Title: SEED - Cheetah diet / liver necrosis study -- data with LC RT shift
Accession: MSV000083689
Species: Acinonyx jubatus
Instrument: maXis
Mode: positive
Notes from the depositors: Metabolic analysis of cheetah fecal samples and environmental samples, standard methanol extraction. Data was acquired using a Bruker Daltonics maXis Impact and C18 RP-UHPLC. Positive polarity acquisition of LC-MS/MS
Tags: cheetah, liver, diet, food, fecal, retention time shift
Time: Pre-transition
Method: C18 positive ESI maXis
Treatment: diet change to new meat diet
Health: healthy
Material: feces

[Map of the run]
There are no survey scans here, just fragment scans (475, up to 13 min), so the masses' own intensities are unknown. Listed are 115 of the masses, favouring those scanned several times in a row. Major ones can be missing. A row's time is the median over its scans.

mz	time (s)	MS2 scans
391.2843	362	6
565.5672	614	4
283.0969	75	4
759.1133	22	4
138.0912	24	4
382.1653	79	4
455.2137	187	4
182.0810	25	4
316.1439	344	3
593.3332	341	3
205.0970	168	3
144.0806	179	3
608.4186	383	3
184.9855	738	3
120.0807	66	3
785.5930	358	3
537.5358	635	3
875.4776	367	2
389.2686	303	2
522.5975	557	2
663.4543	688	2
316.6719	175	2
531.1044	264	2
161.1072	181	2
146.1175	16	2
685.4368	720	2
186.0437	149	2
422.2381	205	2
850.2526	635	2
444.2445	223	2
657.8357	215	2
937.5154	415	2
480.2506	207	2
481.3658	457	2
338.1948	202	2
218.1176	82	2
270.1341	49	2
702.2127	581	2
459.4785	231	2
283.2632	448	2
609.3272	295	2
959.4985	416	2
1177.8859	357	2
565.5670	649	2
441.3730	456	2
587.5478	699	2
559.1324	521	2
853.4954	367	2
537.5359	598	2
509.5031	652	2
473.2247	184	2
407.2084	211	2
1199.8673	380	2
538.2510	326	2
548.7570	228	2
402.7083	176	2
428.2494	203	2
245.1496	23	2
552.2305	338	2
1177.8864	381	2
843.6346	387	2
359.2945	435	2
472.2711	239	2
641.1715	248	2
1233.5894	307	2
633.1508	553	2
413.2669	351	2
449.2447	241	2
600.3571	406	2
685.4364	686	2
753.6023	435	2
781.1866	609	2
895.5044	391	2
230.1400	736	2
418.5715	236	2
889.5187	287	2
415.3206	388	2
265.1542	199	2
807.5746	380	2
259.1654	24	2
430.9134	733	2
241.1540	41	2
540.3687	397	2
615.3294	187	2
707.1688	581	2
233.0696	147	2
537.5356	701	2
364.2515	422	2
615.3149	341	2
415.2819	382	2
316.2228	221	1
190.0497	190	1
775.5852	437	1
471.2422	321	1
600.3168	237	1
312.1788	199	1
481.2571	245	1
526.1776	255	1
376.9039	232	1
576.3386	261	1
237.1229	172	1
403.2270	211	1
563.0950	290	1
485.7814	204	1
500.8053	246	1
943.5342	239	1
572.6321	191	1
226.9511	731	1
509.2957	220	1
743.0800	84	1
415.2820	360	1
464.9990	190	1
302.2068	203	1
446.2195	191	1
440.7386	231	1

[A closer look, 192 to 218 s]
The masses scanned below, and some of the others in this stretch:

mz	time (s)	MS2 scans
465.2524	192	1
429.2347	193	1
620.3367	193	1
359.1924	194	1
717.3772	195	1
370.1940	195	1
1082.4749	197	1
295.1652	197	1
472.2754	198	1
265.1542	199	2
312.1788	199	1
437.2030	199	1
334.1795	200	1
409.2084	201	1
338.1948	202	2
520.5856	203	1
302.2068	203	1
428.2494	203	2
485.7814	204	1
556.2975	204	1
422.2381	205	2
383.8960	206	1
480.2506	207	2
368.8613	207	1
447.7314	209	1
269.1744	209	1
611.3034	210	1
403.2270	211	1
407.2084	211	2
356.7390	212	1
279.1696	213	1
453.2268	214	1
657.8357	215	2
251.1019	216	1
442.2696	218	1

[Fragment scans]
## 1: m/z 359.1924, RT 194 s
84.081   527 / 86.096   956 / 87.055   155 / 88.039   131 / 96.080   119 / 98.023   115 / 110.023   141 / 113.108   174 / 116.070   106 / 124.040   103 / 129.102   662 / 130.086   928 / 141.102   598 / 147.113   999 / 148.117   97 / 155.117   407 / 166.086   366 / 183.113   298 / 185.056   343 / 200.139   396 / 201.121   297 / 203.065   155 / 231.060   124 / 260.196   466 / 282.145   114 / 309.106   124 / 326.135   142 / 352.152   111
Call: Likely formula C15H26N4O6 ([M+H]+, ion C15H27N4O6+). A better scan would help confirm this.
Peak assignments: 282.145: C13H20N3O4+ (C2H7NO2 lost) | 260.196: C12H26N3O3+ (C3HNO3 lost) | 231.060: C8H11N2O6+ | 203.065: C7H11N2O5+ | 200.139: C9H18N3O2+ | 185.056: C7H9N2O4+ | 183.113: C9H15N2O2+ | 166.086: C9H12NO2+ | 155.117: C8H15N2O+ | 147.113: C6H15N2O2+ | 141.102: C7H13N2O+ | 130.086: C6H12NO2+ | 129.102: C6H13N2O+ | 113.108: C6H13N2+ | 110.023: C5H4NO2+ | 98.023: C4H4NO2+ | 96.080: C6H10N+ | 88.039: C3H6NO2+ | 87.055: C3H7N2O+ | 86.096: C5H12N+ | 84.081: C5H10N+

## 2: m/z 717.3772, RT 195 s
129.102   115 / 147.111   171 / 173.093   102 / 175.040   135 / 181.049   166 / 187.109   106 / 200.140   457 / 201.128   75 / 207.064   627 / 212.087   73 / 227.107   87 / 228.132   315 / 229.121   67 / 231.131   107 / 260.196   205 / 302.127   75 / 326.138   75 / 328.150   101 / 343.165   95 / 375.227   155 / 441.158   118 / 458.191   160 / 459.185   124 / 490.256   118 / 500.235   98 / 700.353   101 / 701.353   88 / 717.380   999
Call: Appears at about the same time as scan 1, and together they fit one molecule, C15H26N4O6, as [M+H]+ there and [2M+H]+ here. The ion is then C30H53N8O12+.
Peak assignments: 717.380: C30H53N8O12+ (precursor) | 700.353: C30H50N7O12+ (NH3 lost) | 500.235: C21H34N5O9+ | 459.185: C21H31O11+ | 375.227: C21H31N2O4+ | 328.150: C14H22N3O6+ | 326.138: C19H20NO4+ | 260.196: C12H26N3O3+ | 229.121: C13H15N3O+• | 228.132: C8H16N6O2+• | 227.107: C15H15O2+ | 212.087: C5H14N3O6+ | 207.064: C9H9N3O3+• | 201.128: C14H17O+ | 200.140: C9H18N3O2+ | 181.049: C9H9O4+ | 173.093: C7H13N2O3+ | 129.102: C6H13N2O+

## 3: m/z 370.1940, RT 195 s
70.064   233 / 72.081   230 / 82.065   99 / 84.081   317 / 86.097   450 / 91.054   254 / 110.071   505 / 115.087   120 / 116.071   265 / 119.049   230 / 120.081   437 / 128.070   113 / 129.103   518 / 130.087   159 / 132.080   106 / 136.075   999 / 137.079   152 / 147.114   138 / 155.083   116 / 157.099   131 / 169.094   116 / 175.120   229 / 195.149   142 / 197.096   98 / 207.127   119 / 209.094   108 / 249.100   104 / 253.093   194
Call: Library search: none. Tentative formulas, best first: C21H28N3OS+, score 0.10. By mass alone: 136.075 C8H10NO+, 130.087 C6H12NO2+, 129.103 C6H13N2O+, 120.081 C8H10N+, 116.071 C5H10NO2+, 115.087 C5H11N2O+, 110.071 C5H8N3+, 91.054 C7H7+, 84.081 C5H10N+, 82.065 C5H8N+. Commonly read as 136.075 (tyrosine immonium), 120.081 (phenylalanine immonium), 110.071 (histidine immonium), though other structures fit.

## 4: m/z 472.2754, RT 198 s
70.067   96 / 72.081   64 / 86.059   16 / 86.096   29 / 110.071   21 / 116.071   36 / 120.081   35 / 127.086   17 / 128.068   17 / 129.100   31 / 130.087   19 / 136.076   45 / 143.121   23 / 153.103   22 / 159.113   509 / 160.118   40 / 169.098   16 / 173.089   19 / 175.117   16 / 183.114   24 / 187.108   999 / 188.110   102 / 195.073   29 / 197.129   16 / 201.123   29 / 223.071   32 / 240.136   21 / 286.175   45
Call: Ion formula probably C21H38N5O7+.
Peak assignments: 286.175: C13H24N3O4+ | 187.108: C8H15N2O3+ | 159.113: C7H15N2O2+ | 136.076: C8H10NO+ | 72.081: C4H10N+

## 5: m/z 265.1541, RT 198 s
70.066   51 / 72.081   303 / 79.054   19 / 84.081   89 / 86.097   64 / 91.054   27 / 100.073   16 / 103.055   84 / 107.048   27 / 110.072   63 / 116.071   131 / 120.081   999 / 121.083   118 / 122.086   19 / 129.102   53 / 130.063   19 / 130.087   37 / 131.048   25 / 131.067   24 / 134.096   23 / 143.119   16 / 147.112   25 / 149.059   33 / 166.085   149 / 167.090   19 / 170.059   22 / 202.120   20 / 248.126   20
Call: Likely formula C14H20N2O3 ([M+H]+, ion C14H21N2O3+).
Chance of each structure for C14H20N2O3 [M+H]+: Valylphenylalanine, CC(C)C(N)C(=O)NC(Cc1ccccc1)C(=O)O 10% | something else 90%
Peak assignments: 166.085: C9H12NO2+ (C5H9NO lost) | 129.102: C6H13N2O+ | 120.081: C8H10N+ | 116.071: C5H10NO2+ | 103.055: C8H7+ | 86.097: C5H12N+ | 84.081: C5H10N+ | 72.081: C4H10N+ | 70.066: C4H8N+

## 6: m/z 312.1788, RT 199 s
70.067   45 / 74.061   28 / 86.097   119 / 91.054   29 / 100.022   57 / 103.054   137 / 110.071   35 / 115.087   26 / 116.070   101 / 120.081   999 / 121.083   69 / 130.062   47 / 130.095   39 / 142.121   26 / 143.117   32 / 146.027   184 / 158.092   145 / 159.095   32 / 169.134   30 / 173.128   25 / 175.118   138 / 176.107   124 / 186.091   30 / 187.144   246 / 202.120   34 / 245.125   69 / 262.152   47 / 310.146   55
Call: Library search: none. No confident formula. By mass alone: 120.081 C8H10N+, 116.070 C5H10NO2+, 103.054 C8H7+. Commonly read as 120.081 (phenylalanine immonium), though other structures fit.

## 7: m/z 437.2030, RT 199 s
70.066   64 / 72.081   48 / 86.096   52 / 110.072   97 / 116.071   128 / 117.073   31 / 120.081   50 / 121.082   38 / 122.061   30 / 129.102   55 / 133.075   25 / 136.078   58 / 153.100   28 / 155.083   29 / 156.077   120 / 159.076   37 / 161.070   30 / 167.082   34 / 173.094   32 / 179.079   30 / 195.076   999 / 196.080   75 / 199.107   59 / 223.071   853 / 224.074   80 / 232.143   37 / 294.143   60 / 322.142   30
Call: Ion formula probably C20H29N4O7+.
Peak assignments: 223.071: C10H11N2O4+ | 199.107: C9H15N2O3+ | 195.076: C9H11N2O3+ | 156.077: C6H10N3O2+ | 129.102: C6H13N2O+ | 120.081: C8H10N+ | 116.071: C5H10NO2+ | 86.096: C5H12N+ | 72.081: C4H10N+ | 70.066: C4H8N+

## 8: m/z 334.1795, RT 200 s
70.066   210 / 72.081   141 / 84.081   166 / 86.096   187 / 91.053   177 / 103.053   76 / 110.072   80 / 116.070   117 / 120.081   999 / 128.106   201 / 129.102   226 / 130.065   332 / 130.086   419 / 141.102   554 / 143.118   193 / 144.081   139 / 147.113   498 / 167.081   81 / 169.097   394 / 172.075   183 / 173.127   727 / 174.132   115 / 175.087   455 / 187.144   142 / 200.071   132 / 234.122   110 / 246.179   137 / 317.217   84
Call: Likely formula C14H27N3O4S ([M+H]+, ion C14H28N3O4S+). A better scan would help confirm this.
Chance of each structure for C14H27N3O4S [M+H]+: Ala-Ile-Met, CCC(C)C(NC(=O)C(C)N)C(=O)NC(CCSC)C(=O)O 29% | Ala-Leu-Met, CSCCC(NC(=O)C(CC(C)C)NC(=O)C(C)N)C(=O)O 7% | something else 64%
Peak assignments: 187.144: C9H19N2O2+ | 175.087: C10H11N2O+ | 173.127: C8H17N2O2+ | 172.075: C11H10NO+ | 169.097: C8H13N2O2+ | 167.081: C8H11N2O2+ | 147.113: C6H15N2O2+ | 144.081: C10H10N+ | 143.118: C7H15N2O+ | 141.102: C7H13N2O+ | 130.086: C6H12NO2+ | 130.065: C9H8N+ | 129.102: C6H13N2O+ | 128.106: C7H14NO+ | 120.081: C8H10N+ | 116.070: C5H10NO2+ | 110.072: C5H8N3+ | 103.053: C8H7+ | 91.053: C7H7+ | 86.096: C5H12N+ | 84.081: C5H10N+ | 72.081: C4H10N+

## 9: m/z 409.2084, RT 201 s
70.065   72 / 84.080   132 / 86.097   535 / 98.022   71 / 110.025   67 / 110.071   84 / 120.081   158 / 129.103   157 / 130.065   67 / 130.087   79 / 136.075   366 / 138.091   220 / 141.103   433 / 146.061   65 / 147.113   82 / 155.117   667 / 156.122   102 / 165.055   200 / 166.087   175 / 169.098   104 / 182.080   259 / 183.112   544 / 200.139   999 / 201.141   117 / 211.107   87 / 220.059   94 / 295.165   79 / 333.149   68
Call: [M+H]+ of C19H28N4O6; a weak lead is Asn-Leu-Tyr, CC(C)CC(NC(=O)C(N)CC(N)=O)C(=O)NC(Cc1ccc(O)cc1)C(=O)O or something close to it.
Chance of each structure for C19H28N4O6 [M+H]+: Asn-Leu-Tyr, CC(C)CC(NC(=O)C(N)CC(N)=O)C(=O)NC(Cc1ccc(O)cc1)C(=O)O 42% | Asn-Ile-Tyr, CCC(C)C(NC(=O)C(N)CC(N)=O)C(=O)NC(Cc1ccc(O)cc1)C(=O)O 10% | something else 48%
Peak assignments: 295.165: C15H23N2O4+ | 211.107: C10H15N2O3+ | 200.139: C9H18N3O2+ | 183.112: C9H15N2O2+ | 182.080: C7H10N4O2+• | 169.098: C8H13N2O2+ | 166.087: C9H12NO2+ | 165.055: C9H9O3+ | 155.117: C8H15N2O+ | 147.113: C6H15N2O2+ | 141.103: C7H13N2O+ | 138.091: C8H12NO+ | 136.075: C8H10NO+ | 130.087: C6H12NO2+ | 130.065: C9H8N+ | 129.103: C6H13N2O+ | 120.081: C8H10N+ | 110.071: C5H8N3+ | 86.097: C5H12N+ | 70.065: C4H8N+

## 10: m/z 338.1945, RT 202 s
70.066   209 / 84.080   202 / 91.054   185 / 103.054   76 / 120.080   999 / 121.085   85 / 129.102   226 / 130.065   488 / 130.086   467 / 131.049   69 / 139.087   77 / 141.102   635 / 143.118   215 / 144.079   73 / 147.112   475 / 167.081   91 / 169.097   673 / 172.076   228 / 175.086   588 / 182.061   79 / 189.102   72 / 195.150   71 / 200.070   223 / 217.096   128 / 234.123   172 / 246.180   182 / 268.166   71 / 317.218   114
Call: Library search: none. No confident formula. By mass alone: 147.112 C6H15N2O2+, 143.118 C7H15N2O+, 141.102 C7H13N2O+, 139.087 C7H11N2O+, 130.086 C6H12NO2+, 130.065 C9H8N+, 129.102 C6H13N2O+, 120.080 C8H10N+, 103.054 C8H7+, 91.054 C7H7+, 84.080 C5H10N+, 70.066 C4H8N+. Commonly read as 130.065 (indole methylene), 120.080 (phenylalanine immonium), 91.054 (benzyl or tropylium), though other structures fit.

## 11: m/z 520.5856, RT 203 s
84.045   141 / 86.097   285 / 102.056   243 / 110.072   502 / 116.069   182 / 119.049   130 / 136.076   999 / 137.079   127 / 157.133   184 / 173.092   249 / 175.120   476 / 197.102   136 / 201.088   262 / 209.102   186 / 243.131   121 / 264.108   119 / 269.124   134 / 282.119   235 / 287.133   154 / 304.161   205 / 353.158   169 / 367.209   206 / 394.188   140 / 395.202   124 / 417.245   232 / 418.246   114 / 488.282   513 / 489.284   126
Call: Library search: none. No confident formula. By mass alone: 173.092 C7H13N2O3+, 136.076 C8H10NO+, 84.045 C4H6NO+. Commonly read as 136.076 (tyrosine immonium), though other structures fit.

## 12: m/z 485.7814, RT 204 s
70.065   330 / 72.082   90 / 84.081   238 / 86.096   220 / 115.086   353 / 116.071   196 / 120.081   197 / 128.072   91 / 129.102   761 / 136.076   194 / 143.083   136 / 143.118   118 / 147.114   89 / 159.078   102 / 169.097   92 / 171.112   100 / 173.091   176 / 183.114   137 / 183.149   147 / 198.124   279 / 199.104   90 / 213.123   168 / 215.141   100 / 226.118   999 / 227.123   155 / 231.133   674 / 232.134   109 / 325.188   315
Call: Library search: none. No confident formula. By mass alone: 169.097 C8H13N2O2+, 143.118 C7H15N2O+, 136.076 C8H10NO+, 129.102 C6H13N2O+, 115.086 C5H11N2O+, 86.096 C5H12N+, 84.081 C5H10N+, 70.065 C4H8N+. Commonly read as 136.076 (tyrosine immonium), 86.096 (leucine or isoleucine immonium), 84.081 (lysine or pipecolate immonium), though other structures fit.

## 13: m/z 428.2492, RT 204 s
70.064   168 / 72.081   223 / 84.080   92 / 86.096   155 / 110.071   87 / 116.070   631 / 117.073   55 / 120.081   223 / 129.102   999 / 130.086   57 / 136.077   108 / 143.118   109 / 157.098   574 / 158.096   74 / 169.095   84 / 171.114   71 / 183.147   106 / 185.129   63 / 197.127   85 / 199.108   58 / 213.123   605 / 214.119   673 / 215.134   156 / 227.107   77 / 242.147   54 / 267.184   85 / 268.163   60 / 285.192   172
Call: Ion formula probably C19H34N5O6+.
Peak assignments: 285.192: C13H25N4O3+ | 227.107: C15H15O2+ | 214.119: C9H16N3O3+ | 213.123: C10H17N2O3+ | 199.108: C9H15N2O3+ | 185.129: C9H17N2O2+ | 158.096: C11H12N+ | 157.098: C7H13N2O2+ | 143.118: C7H15N2O+ | 136.077: C8H10NO+ | 130.086: C6H12NO2+ | 129.102: C6H13N2O+ | 120.081: C8H10N+ | 116.070: C5H10NO2+ | 110.071: C5H8N3+ | 86.096: C5H12N+ | 84.080: C5H10N+ | 72.081: C4H10N+

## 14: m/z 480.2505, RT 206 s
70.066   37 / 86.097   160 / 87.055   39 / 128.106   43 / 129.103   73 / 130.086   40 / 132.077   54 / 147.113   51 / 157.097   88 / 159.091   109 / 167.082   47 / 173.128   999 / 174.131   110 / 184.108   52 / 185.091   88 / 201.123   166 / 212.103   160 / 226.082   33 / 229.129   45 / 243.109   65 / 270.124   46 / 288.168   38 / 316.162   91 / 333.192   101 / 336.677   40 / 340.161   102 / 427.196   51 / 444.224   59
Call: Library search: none. No confident formula. By mass alone: 173.128 C8H17N2O2+, 159.091 C10H11N2+, 157.097 C7H13N2O2+, 147.113 C6H15N2O2+, 86.097 C5H12N+. Commonly read as 86.097 (leucine or isoleucine immonium), though other structures fit.

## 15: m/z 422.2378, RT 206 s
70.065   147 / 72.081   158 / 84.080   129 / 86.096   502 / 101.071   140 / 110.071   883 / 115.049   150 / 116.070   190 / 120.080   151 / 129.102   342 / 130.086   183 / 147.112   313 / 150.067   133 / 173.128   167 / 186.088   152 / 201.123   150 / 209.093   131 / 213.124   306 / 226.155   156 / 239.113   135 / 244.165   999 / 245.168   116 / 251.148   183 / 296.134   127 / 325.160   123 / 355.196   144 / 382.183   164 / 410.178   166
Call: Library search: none. No confident formula. By mass alone: 173.128 C8H17N2O2+, 130.086 C6H12NO2+, 129.102 C6H13N2O+, 101.071 C4H9N2O+, 86.096 C5H12N+, 70.065 C4H8N+. Commonly read as 86.096 (leucine or isoleucine immonium), though other structures fit.

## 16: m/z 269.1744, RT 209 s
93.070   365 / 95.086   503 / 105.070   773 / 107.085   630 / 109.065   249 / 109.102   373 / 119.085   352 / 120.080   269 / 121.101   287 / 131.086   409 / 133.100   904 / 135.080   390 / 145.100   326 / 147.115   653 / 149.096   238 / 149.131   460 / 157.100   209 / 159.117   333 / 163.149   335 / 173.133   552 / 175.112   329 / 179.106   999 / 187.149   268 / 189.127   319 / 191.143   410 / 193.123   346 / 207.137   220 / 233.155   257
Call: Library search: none. No confident formula. By mass alone: 149.096 C10H13O+, 135.080 C9H11O+, 121.101 C9H13+, 119.085 C9H11+, 109.102 C8H13+, 109.065 C7H9O+, 107.085 C8H11+, 105.070 C8H9+, 95.086 C7H11+.

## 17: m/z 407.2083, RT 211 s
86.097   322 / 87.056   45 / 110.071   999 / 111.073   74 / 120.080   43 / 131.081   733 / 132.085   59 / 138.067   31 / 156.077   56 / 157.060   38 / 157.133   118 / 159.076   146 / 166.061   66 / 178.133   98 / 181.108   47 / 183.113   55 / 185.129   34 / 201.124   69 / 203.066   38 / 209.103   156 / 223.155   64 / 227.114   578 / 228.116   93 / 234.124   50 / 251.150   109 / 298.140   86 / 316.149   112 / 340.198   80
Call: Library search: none. No confident formula. By mass alone: 159.076 C6H11N2O3+, 157.133 C8H17N2O+, 131.081 C5H11N2O2+, 110.071 C5H8N3+, 86.097 C5H12N+. Commonly read as 110.071 (histidine immonium), 86.097 (leucine or isoleucine immonium), though other structures fit.

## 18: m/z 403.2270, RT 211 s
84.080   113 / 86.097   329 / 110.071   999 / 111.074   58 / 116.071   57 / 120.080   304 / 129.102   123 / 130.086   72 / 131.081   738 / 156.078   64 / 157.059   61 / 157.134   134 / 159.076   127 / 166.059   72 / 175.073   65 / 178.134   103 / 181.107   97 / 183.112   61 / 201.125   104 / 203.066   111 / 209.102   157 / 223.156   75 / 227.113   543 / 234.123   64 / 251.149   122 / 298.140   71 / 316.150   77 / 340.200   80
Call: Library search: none. No confident formula. By mass alone: 159.076 C6H11N2O3+, 157.134 C8H17N2O+, 131.081 C5H11N2O2+, 130.086 C6H12NO2+, 129.102 C6H13N2O+, 116.071 C5H10NO2+, 110.071 C5H8N3+, 86.097 C5H12N+, 84.080 C5H10N+. Commonly read as 110.071 (histidine immonium), 86.097 (leucine or isoleucine immonium), though other structures fit.

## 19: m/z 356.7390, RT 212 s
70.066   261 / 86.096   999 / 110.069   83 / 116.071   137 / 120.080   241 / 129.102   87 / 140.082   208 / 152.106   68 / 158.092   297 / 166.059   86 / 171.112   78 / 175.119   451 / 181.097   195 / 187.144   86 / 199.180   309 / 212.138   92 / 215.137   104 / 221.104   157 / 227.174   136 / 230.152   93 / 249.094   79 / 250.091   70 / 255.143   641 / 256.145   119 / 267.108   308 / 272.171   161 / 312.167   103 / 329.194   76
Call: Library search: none. No confident formula. By mass alone: 129.102 C6H13N2O+, 120.080 C8H10N+, 116.071 C5H10NO2+, 86.096 C5H12N+. Commonly read as 120.080 (phenylalanine immonium), 86.096 (leucine or isoleucine immonium), though other structures fit.

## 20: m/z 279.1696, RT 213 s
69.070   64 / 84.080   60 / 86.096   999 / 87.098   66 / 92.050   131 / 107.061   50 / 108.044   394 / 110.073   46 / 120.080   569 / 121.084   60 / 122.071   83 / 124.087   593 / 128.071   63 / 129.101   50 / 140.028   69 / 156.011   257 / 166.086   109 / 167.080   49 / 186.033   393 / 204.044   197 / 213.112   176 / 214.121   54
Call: [M+H]+ of C15H22N2O3; a weak lead is H-Ile-Phe, CCC(C)C(N)C(=O)NC(Cc1ccccc1)C(=O)O or something close to it. Class: Carboxylic acids and derivatives.
Chance of each structure for C15H22N2O3 [M+H]+: H-Ile-Phe, CCC(C)C(N)C(=O)NC(Cc1ccccc1)C(=O)O 27% | H-Leu-Phe-OH, CC(C)CC(N)C(=O)NC(Cc1ccccc1)C(=O)O 7% | something else 66%
Peak assignments: 167.080: C8H11N2O2+ | 166.086: C9H12NO2+ | 129.101: C6H13N2O+ | 128.071: C6H10NO2+ | 120.080: C8H10N+ | 108.044: C6H6NO+ | 107.061: C6H7N2+ | 92.050: C6H6N+ | 86.096: C5H12N+ | 84.080: C5H10N+ | 69.070: C5H9+

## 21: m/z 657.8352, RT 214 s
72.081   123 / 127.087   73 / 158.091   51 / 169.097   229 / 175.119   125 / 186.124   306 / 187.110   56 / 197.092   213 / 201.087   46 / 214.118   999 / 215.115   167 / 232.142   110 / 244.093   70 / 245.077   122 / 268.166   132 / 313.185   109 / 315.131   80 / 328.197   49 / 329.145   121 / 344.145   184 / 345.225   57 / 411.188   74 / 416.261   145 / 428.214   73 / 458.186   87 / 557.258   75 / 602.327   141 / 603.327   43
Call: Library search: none. No confident formula. By mass alone: 169.097 C8H13N2O2+, 127.087 C6H11N2O+, 72.081 C4H10N+.

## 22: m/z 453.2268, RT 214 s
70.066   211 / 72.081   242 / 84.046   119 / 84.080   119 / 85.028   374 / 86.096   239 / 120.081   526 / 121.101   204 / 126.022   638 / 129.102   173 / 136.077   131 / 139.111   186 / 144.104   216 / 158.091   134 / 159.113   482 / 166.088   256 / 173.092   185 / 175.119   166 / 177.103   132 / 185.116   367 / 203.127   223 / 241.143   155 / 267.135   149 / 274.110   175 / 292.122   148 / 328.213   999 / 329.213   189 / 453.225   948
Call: Likely formula C19H36N2O8S ([M+H]+, ion C19H37N2O8S+). A better scan would help confirm this.
Chance of each structure for C19H36N2O8S [M+H]+: C[N+](C)(C)CC(CC(=O)[O-])OC(=O)CCCCCCCCC(=O)NCCS(=O)(=O)O (in silico) 15% | something else 85%
Peak assignments: 453.225: C19H37N2O8S+ (precursor) | 292.122: C12H22NO5S+ | 274.110: C12H20NO4S+ | 241.143: C13H21O4+ | 203.127: C10H19O4+ | 177.103: C10H13N2O+ | 173.092: C7H13N2O3+ | 159.113: C7H15N2O2+ | 139.111: C9H15O+ | 129.102: C6H13N2O+ | 126.022: C2H8NO3S+ | 121.101: C9H13+ | 120.081: C8H10N+ | 86.096: C5H12N+ | 85.028: C4H5O2+ | 84.080: C5H10N+ | 72.081: C4H10N+ | 70.066: C4H8N+

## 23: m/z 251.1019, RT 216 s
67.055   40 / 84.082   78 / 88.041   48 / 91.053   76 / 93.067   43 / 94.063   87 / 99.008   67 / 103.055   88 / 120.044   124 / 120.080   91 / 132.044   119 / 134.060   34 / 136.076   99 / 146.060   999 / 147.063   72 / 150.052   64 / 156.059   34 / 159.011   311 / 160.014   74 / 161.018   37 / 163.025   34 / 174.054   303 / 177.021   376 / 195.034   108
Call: Likely formula C12H14N2O4 ([M+H]+, ion C12H15N2O4+).
Chance of each structure for C12H14N2O4 [M+H]+: 2-acetamido-4-(2-aminophenyl)-4-oxobutanoic acid, CC(=O)NC(CC(=O)c1ccccc1N)C(=O)O 10% | 4-(2-acetamidophenyl)-2-amino-4-oxobutanoic acid, CC(=O)Nc1ccccc1C(=O)CC(N)C(=O)O 6% | something else 84%
Peak assignments: 146.060: C9H8NO+ | 136.076: C8H10NO+ | 132.044: C8H6NO+ | 120.080: C8H10N+ | 120.044: C7H6NO+ | 103.055: C8H7+ | 99.008: C4H3O3+ | 91.053: C7H7+ | 84.082: C5H10N+

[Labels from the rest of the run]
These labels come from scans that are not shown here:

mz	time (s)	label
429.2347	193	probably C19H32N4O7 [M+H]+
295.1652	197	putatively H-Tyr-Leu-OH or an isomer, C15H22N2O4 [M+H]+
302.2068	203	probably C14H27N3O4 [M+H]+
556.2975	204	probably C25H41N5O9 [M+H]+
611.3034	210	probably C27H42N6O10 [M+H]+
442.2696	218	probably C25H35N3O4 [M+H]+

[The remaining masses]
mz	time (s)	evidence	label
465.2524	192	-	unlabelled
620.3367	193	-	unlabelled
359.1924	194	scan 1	probably C15H26N4O6 [M+H]+
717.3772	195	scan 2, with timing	probably [2M+H]+ of the molecule that gives 359.1924 (C15H26N4O6)
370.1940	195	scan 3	unlabelled
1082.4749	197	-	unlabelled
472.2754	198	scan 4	tentatively C21H38N5O7+
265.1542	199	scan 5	probably C14H20N2O3 [M+H]+
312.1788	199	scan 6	unlabelled
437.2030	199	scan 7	tentatively C20H29N4O7+
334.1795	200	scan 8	probably C14H27N3O4S [M+H]+
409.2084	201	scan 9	tentatively Asn-Leu-Tyr or an isomer, C19H28N4O6 [M+H]+
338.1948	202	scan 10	unlabelled
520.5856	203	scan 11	unlabelled
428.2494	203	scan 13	tentatively C19H34N5O6+
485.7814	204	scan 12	unlabelled
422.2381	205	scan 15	unlabelled
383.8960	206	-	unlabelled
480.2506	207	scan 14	unlabelled
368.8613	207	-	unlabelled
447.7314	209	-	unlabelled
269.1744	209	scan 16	unlabelled
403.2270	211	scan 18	unlabelled
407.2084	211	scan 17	unlabelled
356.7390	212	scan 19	unlabelled
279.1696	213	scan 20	tentatively H-Ile-Phe or an isomer, C15H22N2O3 [M+H]+
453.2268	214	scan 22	probably C19H36N2O8S [M+H]+
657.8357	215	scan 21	unlabelled
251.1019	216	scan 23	probably C12H14N2O4 [M+H]+

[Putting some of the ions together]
- At 194 s, 2 masses probably come from one molecule, C15H26N4O6: 359.1924 [M+H]+ and 717.3772 [2M+H]+.